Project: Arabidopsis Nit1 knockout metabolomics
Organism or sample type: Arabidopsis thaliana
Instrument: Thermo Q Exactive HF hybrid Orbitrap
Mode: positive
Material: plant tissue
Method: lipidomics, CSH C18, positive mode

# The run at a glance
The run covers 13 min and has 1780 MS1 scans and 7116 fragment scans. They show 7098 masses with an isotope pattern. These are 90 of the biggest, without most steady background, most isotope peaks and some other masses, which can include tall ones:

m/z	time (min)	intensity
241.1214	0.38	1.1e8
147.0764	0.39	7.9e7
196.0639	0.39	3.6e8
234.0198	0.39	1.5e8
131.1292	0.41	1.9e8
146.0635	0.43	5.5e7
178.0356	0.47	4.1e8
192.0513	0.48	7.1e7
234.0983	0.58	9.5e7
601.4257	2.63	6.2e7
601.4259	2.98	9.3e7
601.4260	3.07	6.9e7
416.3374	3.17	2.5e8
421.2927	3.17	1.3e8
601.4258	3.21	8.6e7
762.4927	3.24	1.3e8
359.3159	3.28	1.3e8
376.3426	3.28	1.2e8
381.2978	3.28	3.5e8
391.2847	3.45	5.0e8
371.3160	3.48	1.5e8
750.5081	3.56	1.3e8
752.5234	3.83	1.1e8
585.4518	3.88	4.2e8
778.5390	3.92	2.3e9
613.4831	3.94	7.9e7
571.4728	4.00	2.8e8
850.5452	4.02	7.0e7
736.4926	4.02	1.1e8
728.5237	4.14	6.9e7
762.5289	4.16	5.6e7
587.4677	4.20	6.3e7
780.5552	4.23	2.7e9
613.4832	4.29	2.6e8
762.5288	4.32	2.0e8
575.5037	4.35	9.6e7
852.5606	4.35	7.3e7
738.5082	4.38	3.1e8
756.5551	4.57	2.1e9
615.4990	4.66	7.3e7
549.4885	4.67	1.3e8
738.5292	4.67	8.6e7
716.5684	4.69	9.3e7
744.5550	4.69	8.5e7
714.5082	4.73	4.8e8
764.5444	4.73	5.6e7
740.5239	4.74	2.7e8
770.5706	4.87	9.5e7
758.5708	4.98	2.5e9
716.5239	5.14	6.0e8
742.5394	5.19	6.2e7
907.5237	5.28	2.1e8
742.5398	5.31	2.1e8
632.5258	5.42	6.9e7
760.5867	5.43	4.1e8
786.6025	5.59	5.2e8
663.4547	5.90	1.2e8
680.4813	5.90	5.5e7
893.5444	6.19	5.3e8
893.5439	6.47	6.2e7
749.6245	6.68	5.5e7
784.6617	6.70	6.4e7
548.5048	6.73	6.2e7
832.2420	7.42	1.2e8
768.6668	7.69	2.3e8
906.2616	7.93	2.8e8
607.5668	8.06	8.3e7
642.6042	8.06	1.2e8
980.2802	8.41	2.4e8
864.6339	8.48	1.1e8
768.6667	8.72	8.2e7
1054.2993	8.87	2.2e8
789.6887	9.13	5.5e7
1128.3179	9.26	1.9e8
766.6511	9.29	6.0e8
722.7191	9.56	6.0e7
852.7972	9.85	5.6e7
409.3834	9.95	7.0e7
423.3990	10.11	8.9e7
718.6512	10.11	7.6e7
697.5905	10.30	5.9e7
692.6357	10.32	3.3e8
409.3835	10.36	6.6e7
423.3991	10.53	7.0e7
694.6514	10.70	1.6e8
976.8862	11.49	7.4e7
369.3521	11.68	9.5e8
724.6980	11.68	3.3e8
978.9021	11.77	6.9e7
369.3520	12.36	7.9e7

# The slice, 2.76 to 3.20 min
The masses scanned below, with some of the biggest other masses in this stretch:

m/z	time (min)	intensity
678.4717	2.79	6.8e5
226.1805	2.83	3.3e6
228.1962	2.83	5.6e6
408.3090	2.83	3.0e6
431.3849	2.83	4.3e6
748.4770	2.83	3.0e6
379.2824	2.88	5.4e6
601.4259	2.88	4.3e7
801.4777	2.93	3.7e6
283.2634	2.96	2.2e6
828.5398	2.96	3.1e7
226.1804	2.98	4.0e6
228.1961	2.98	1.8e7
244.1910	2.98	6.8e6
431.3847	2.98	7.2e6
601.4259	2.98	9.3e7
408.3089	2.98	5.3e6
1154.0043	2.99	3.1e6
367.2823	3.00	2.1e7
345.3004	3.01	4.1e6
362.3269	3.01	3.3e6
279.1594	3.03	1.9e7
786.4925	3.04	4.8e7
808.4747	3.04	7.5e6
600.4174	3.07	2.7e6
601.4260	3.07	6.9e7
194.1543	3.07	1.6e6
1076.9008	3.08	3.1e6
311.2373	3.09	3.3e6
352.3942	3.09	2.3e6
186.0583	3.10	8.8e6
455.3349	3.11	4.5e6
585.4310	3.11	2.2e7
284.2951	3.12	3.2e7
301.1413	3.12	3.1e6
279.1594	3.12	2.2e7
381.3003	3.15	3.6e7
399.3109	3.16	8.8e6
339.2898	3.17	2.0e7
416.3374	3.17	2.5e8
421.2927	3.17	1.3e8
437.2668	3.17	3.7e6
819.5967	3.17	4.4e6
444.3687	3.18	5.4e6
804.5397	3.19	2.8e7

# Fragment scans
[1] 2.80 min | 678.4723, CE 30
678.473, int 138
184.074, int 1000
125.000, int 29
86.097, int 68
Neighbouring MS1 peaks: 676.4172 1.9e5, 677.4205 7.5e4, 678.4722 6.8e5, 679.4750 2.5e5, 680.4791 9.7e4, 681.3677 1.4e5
The ion is C35H69NO9P+. Likely class: Glycerophospholipids.
Peaks:
  m/z 86.097 C5H12N+
  m/z 184.074 C5H15NO4P+
  m/z 678.473 C35H69NO9P+ (precursor)

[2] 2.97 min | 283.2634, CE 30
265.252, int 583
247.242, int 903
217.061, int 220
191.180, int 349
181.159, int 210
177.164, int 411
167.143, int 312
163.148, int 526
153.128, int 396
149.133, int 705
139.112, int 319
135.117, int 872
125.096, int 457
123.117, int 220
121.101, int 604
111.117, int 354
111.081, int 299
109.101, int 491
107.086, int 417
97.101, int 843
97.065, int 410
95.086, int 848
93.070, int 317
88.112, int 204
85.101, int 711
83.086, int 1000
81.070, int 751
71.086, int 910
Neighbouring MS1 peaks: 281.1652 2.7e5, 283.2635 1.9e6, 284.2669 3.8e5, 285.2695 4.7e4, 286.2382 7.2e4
The ion is C18H35O2+.
Peaks:
  m/z 71.086 C5H11+
  m/z 81.070 C6H9+
  m/z 83.086 C6H11+
  m/z 85.101 C6H13+
  m/z 93.070 C7H9+
  m/z 95.086 C7H11+
  m/z 97.065 C6H9O+
  m/z 97.101 C7H13+
  m/z 107.086 C8H11+
  m/z 109.101 C8H13+
  m/z 111.081 C7H11O+
  m/z 111.117 C8H15+
  m/z 123.117 C9H15+
  m/z 125.096 C8H13O+
  m/z 135.117 C10H15+
  m/z 139.112 C9H15O+
  m/z 149.133 C11H17+
  m/z 153.128 C10H17O+
  m/z 167.143 C11H19O+
  m/z 181.159 C12H21O+
  m/z 247.242 C18H31+ (2 H2O lost)
  m/z 265.252 C18H33O+ (H2O lost)

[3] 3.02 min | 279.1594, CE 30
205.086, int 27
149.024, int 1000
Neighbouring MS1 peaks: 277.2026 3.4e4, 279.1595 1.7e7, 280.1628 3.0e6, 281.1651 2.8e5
Tentatively Dibutyl phthalate, CCCCOC(=O)c1ccccc1C(=O)OCCCC or a related isomer (C16H22O4, [M+H]+). Likely class: Benzene and substituted derivatives.
Peaks:
  m/z 149.024 C8H5O3+
Ranked candidates for C16H22O4 [M+H]+:
  Dibutyl phthalate, CCCCOC(=O)c1ccccc1C(=O)OCCCC: 0.48
  Diisobutyl phthalate, CC(C)COC(=O)c1ccccc1C(=O)OCC(C)C: 0.07
  Octyl hydrogen phthalate, CCCCCCCCOC(=O)c1ccccc1C(=O)O: 0.05
  MEHP, CCCCC(CC)COC(=O)c1ccccc1C(=O)O: 0.04
  not listed: 0.36

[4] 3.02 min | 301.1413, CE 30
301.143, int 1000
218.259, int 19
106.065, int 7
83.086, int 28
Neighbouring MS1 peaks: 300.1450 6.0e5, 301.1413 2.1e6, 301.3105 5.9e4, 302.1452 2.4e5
Tentatively Dibutyl phthalate, CCCCOC(=O)c1ccccc1C(=O)OCCCC or a related isomer (C16H22O4, [M+Na]+). Likely class: Benzene and substituted derivatives. Another ion of the same compound would help confirm this.
Peaks:
  m/z 83.086 C6H11+
  m/z 301.143 C16H22NaO4+ (precursor)

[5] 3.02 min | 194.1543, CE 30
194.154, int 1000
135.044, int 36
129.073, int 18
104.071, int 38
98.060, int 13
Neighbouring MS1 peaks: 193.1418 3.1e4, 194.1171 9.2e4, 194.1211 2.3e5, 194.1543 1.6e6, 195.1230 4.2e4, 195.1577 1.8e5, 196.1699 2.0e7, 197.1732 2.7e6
The ion is C12H20NO+. May be an in-source fragment.

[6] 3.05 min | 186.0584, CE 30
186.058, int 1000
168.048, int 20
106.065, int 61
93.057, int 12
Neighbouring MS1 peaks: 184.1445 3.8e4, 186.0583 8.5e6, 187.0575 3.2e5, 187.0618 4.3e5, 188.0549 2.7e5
Ion formula probably C8H12NO2S+. This spectrum alone may not be enough to confirm it.
Peaks:
  m/z 93.057 C6H7N+•
  m/z 106.065 C7H8N+ (CH4O2S lost)
  m/z 168.048 C8H10NOS+ (H2O lost)
  m/z 186.058 C8H12NO2S+ (precursor)

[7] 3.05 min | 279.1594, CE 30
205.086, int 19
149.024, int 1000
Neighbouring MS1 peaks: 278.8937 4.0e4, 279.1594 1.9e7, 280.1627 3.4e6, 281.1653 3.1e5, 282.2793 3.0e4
Tentatively Dibutyl phthalate, CCCCOC(=O)c1ccccc1C(=O)OCCCC or a related isomer (C16H22O4, [M+H]+). Likely class: Benzene and substituted derivatives.
Peaks:
  m/z 149.024 C8H5O3+
Ranked candidates for C16H22O4 [M+H]+:
  Dibutyl phthalate, CCCCOC(=O)c1ccccc1C(=O)OCCCC: 0.48
  Diisobutyl phthalate, CC(C)COC(=O)c1ccccc1C(=O)OCC(C)C: 0.08
  Octyl hydrogen phthalate, CCCCCCCCOC(=O)c1ccccc1C(=O)O: 0.06
  MEHP, CCCCC(CC)COC(=O)c1ccccc1C(=O)O: 0.04
  not listed: 0.34

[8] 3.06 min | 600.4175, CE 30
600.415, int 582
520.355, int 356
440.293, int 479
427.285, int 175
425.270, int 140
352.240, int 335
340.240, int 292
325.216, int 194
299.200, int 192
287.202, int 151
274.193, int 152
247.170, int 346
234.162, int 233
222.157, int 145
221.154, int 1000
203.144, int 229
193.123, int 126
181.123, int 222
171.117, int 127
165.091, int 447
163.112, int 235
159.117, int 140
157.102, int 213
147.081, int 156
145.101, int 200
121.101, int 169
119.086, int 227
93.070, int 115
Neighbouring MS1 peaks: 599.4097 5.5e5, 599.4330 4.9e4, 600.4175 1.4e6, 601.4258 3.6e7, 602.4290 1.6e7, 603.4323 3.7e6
By mass alone: 171.117 C13H15+, 165.091 C10H13O2+, 163.112 C11H15O+, 159.117 C12H15+, 157.102 C12H13+, 145.101 C11H13+, 119.086 C9H11+, 93.070 C7H9+.

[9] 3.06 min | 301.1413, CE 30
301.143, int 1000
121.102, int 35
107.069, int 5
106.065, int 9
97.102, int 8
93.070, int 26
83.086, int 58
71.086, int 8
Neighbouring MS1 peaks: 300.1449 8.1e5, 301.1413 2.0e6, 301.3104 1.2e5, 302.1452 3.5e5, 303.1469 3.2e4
Tentatively Dibutyl phthalate, CCCCOC(=O)c1ccccc1C(=O)OCCCC or a related isomer (C16H22O4, [M+Na]+). Likely class: Benzene and substituted derivatives. Another ion of the same compound would help confirm this.
Peaks:
  m/z 71.086 C5H11+
  m/z 83.086 C6H11+
  m/z 93.070 C7H9+
  m/z 97.102 C7H13+
  m/z 301.143 C16H22NaO4+ (precursor)

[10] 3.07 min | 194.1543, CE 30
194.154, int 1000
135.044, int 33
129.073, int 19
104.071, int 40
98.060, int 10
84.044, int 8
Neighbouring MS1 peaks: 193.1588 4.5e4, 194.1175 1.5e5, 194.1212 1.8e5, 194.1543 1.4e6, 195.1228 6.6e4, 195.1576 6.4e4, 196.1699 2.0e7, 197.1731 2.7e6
The ion is C12H20NO+. May be an in-source fragment.

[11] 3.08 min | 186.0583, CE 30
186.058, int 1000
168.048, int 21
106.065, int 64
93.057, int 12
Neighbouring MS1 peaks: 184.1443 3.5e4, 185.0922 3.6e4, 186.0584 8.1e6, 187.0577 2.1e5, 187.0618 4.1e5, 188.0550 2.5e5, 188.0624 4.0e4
Ion formula probably C8H12NO2S+. This spectrum alone may not be enough to confirm it.
Peaks:
  m/z 93.057 C6H7N+•
  m/z 106.065 C7H8N+ (CH4O2S lost)
  m/z 168.048 C8H10NOS+ (H2O lost)
  m/z 186.058 C8H12NO2S+ (precursor)

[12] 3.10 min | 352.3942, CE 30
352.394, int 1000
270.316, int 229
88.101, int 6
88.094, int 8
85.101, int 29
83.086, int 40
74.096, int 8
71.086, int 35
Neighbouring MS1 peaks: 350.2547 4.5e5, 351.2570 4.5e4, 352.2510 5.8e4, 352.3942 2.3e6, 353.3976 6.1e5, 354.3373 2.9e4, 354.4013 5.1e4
The ion is C24H50N+. Likely class: Organonitrogen compounds.
Peaks:
  m/z 71.086 C5H11+
  m/z 83.086 C6H11+
  m/z 85.101 C6H13+
  m/z 270.316 C18H40N+ (C6H10 lost)
  m/z 352.394 C24H50N+ (precursor)

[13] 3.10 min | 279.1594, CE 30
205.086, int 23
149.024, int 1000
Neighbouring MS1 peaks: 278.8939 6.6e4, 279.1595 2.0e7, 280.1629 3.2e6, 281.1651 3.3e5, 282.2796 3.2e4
Tentatively Dibutyl phthalate, CCCCOC(=O)c1ccccc1C(=O)OCCCC or a related isomer (C16H22O4, [M+H]+). Likely class: Benzene and substituted derivatives.
Peaks:
  m/z 149.024 C8H5O3+
Ranked candidates for C16H22O4 [M+H]+:
  Dibutyl phthalate, CCCCOC(=O)c1ccccc1C(=O)OCCCC: 0.48
  Diisobutyl phthalate, CC(C)COC(=O)c1ccccc1C(=O)OCC(C)C: 0.07
  Octyl hydrogen phthalate, CCCCCCCCOC(=O)c1ccccc1C(=O)O: 0.05
  MEHP, CCCCC(CC)COC(=O)c1ccccc1C(=O)O: 0.04
  not listed: 0.36

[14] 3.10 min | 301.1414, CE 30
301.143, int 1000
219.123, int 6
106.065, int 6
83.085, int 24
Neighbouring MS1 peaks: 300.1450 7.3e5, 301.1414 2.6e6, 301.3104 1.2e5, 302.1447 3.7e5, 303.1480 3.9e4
Tentatively Dibutyl phthalate, CCCCOC(=O)c1ccccc1C(=O)OCCCC or a related isomer (C16H22O4, [M+Na]+). Likely class: Benzene and substituted derivatives. Another ion of the same compound would help confirm this.
Peaks:
  m/z 83.085 C6H11+
  m/z 301.143 C16H22NaO4+ (precursor)

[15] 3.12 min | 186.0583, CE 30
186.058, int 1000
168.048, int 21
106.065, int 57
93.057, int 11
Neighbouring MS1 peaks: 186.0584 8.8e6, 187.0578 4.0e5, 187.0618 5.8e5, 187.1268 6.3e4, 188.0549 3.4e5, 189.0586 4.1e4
Ion formula probably C8H12NO2S+. This spectrum alone may not be enough to confirm it.
Peaks:
  m/z 93.057 C6H7N+•
  m/z 106.065 C7H8N+ (CH4O2S lost)
  m/z 168.048 C8H10NOS+ (H2O lost)
  m/z 186.058 C8H12NO2S+ (precursor)

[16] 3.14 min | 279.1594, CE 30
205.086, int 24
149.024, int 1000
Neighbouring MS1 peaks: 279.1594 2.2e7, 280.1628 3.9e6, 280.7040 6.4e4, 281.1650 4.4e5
Tentatively Dibutyl phthalate, CCCCOC(=O)c1ccccc1C(=O)OCCCC or a related isomer (C16H22O4, [M+H]+). Likely class: Benzene and substituted derivatives.
Peaks:
  m/z 149.024 C8H5O3+
Ranked candidates for C16H22O4 [M+H]+:
  Dibutyl phthalate, CCCCOC(=O)c1ccccc1C(=O)OCCCC: 0.48
  Diisobutyl phthalate, CC(C)COC(=O)c1ccccc1C(=O)OCC(C)C: 0.07
  Octyl hydrogen phthalate, CCCCCCCCOC(=O)c1ccccc1C(=O)O: 0.05
  MEHP, CCCCC(CC)COC(=O)c1ccccc1C(=O)O: 0.04
  not listed: 0.36

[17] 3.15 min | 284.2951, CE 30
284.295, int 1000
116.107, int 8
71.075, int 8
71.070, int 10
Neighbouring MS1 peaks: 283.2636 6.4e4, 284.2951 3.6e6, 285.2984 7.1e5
Ion formula probably C18H38NO+.

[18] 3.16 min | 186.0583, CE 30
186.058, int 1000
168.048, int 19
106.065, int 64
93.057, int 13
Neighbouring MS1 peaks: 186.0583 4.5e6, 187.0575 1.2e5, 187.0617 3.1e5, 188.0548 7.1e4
Ion formula probably C8H12NO2S+. This spectrum alone may not be enough to confirm it.
Peaks:
  m/z 93.057 C6H7N+•
  m/z 106.065 C7H8N+ (CH4O2S lost)
  m/z 168.048 C8H10NOS+ (H2O lost)
  m/z 186.058 C8H12NO2S+ (precursor)

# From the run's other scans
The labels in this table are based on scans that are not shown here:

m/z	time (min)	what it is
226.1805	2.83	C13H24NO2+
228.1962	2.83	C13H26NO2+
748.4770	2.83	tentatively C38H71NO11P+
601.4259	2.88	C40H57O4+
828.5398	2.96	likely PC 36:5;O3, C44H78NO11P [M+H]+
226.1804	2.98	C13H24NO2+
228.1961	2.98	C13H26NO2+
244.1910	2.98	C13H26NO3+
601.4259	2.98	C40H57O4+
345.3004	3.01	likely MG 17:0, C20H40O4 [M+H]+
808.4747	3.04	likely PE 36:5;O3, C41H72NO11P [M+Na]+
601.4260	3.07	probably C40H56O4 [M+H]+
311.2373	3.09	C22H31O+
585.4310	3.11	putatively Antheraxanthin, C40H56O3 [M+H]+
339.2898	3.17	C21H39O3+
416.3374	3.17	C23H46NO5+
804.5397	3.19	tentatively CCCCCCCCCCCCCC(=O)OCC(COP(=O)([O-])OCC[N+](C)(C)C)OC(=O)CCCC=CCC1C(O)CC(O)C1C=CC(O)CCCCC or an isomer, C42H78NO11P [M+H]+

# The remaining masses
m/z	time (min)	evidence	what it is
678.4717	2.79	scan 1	C35H69NO9P+
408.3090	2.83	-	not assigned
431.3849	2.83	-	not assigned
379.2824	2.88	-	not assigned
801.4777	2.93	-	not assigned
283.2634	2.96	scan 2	C18H35O2+
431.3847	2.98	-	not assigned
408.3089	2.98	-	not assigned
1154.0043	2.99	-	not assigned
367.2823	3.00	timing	probably [M+Na]+ of the molecule that gives 345.3004 (likely MG 17:0)
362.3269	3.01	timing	probably [M+NH4]+ of the molecule that gives 345.3004 (likely MG 17:0)
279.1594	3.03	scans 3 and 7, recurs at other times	tentatively Dibutyl phthalate or an isomer, C16H22O4 [M+H]+, usually a lab contaminant (perhaps background, or a peak's tail)
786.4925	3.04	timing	probably [M+H]+ of the molecule that gives 808.4747 (likely PE 36:5;O3)
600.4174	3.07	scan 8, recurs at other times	not assigned (perhaps background, or a peak's tail)
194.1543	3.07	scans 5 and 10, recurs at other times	probably C12H20NO+ (perhaps background, or a peak's tail)
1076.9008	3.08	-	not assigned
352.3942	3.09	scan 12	C24H50N+
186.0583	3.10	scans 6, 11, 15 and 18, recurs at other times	tentatively C8H12NO2S+ (perhaps background, or a peak's tail)
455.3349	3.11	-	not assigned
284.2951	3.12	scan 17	tentatively C18H38NO+
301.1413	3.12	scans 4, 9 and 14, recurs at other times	tentatively Dibutyl phthalate or an isomer, C16H22O4 [M+Na]+, usually a lab contaminant (perhaps background, or a peak's tail)
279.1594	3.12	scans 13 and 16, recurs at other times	tentatively Dibutyl phthalate or an isomer, C16H22O4 [M+H]+, usually a lab contaminant (perhaps background, or a peak's tail)
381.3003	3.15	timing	probably [M+H-H2O]+ of the molecule that gives 416.3374 (C23H42O5)
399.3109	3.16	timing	probably [M+H]+ of the molecule that gives 416.3374 (C23H42O5)
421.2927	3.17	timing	probably [M+Na]+ of the molecule that gives 416.3374 (C23H42O5)
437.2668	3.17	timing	probably [M+K]+ of the molecule that gives 416.3374 (C23H42O5)
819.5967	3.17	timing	probably [2M+Na]+ of the molecule that gives 416.3374 (C23H42O5)
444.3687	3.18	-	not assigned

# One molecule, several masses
- At 3.01 min, 3 masses probably come from one molecule, likely MG 17:0 (C20H40O4): 345.3004 [M+H]+, 367.2823 [M+Na]+ and 362.3269 [M+NH4]+.
- At 3.04 min, 2 masses probably come from one molecule, likely PE 36:5;O3 (C41H72NO11P): 808.4747 [M+Na]+ and 786.4925 [M+H]+.
- At 3.17 min, 6 masses probably come from one molecule, C23H42O5: 416.3374 [M+NH4]+, 399.3109 [M+H]+, 421.2927 [M+Na]+, 437.2668 [M+K]+, 381.3003 [M+H-H2O]+ and 819.5967 [2M+Na]+.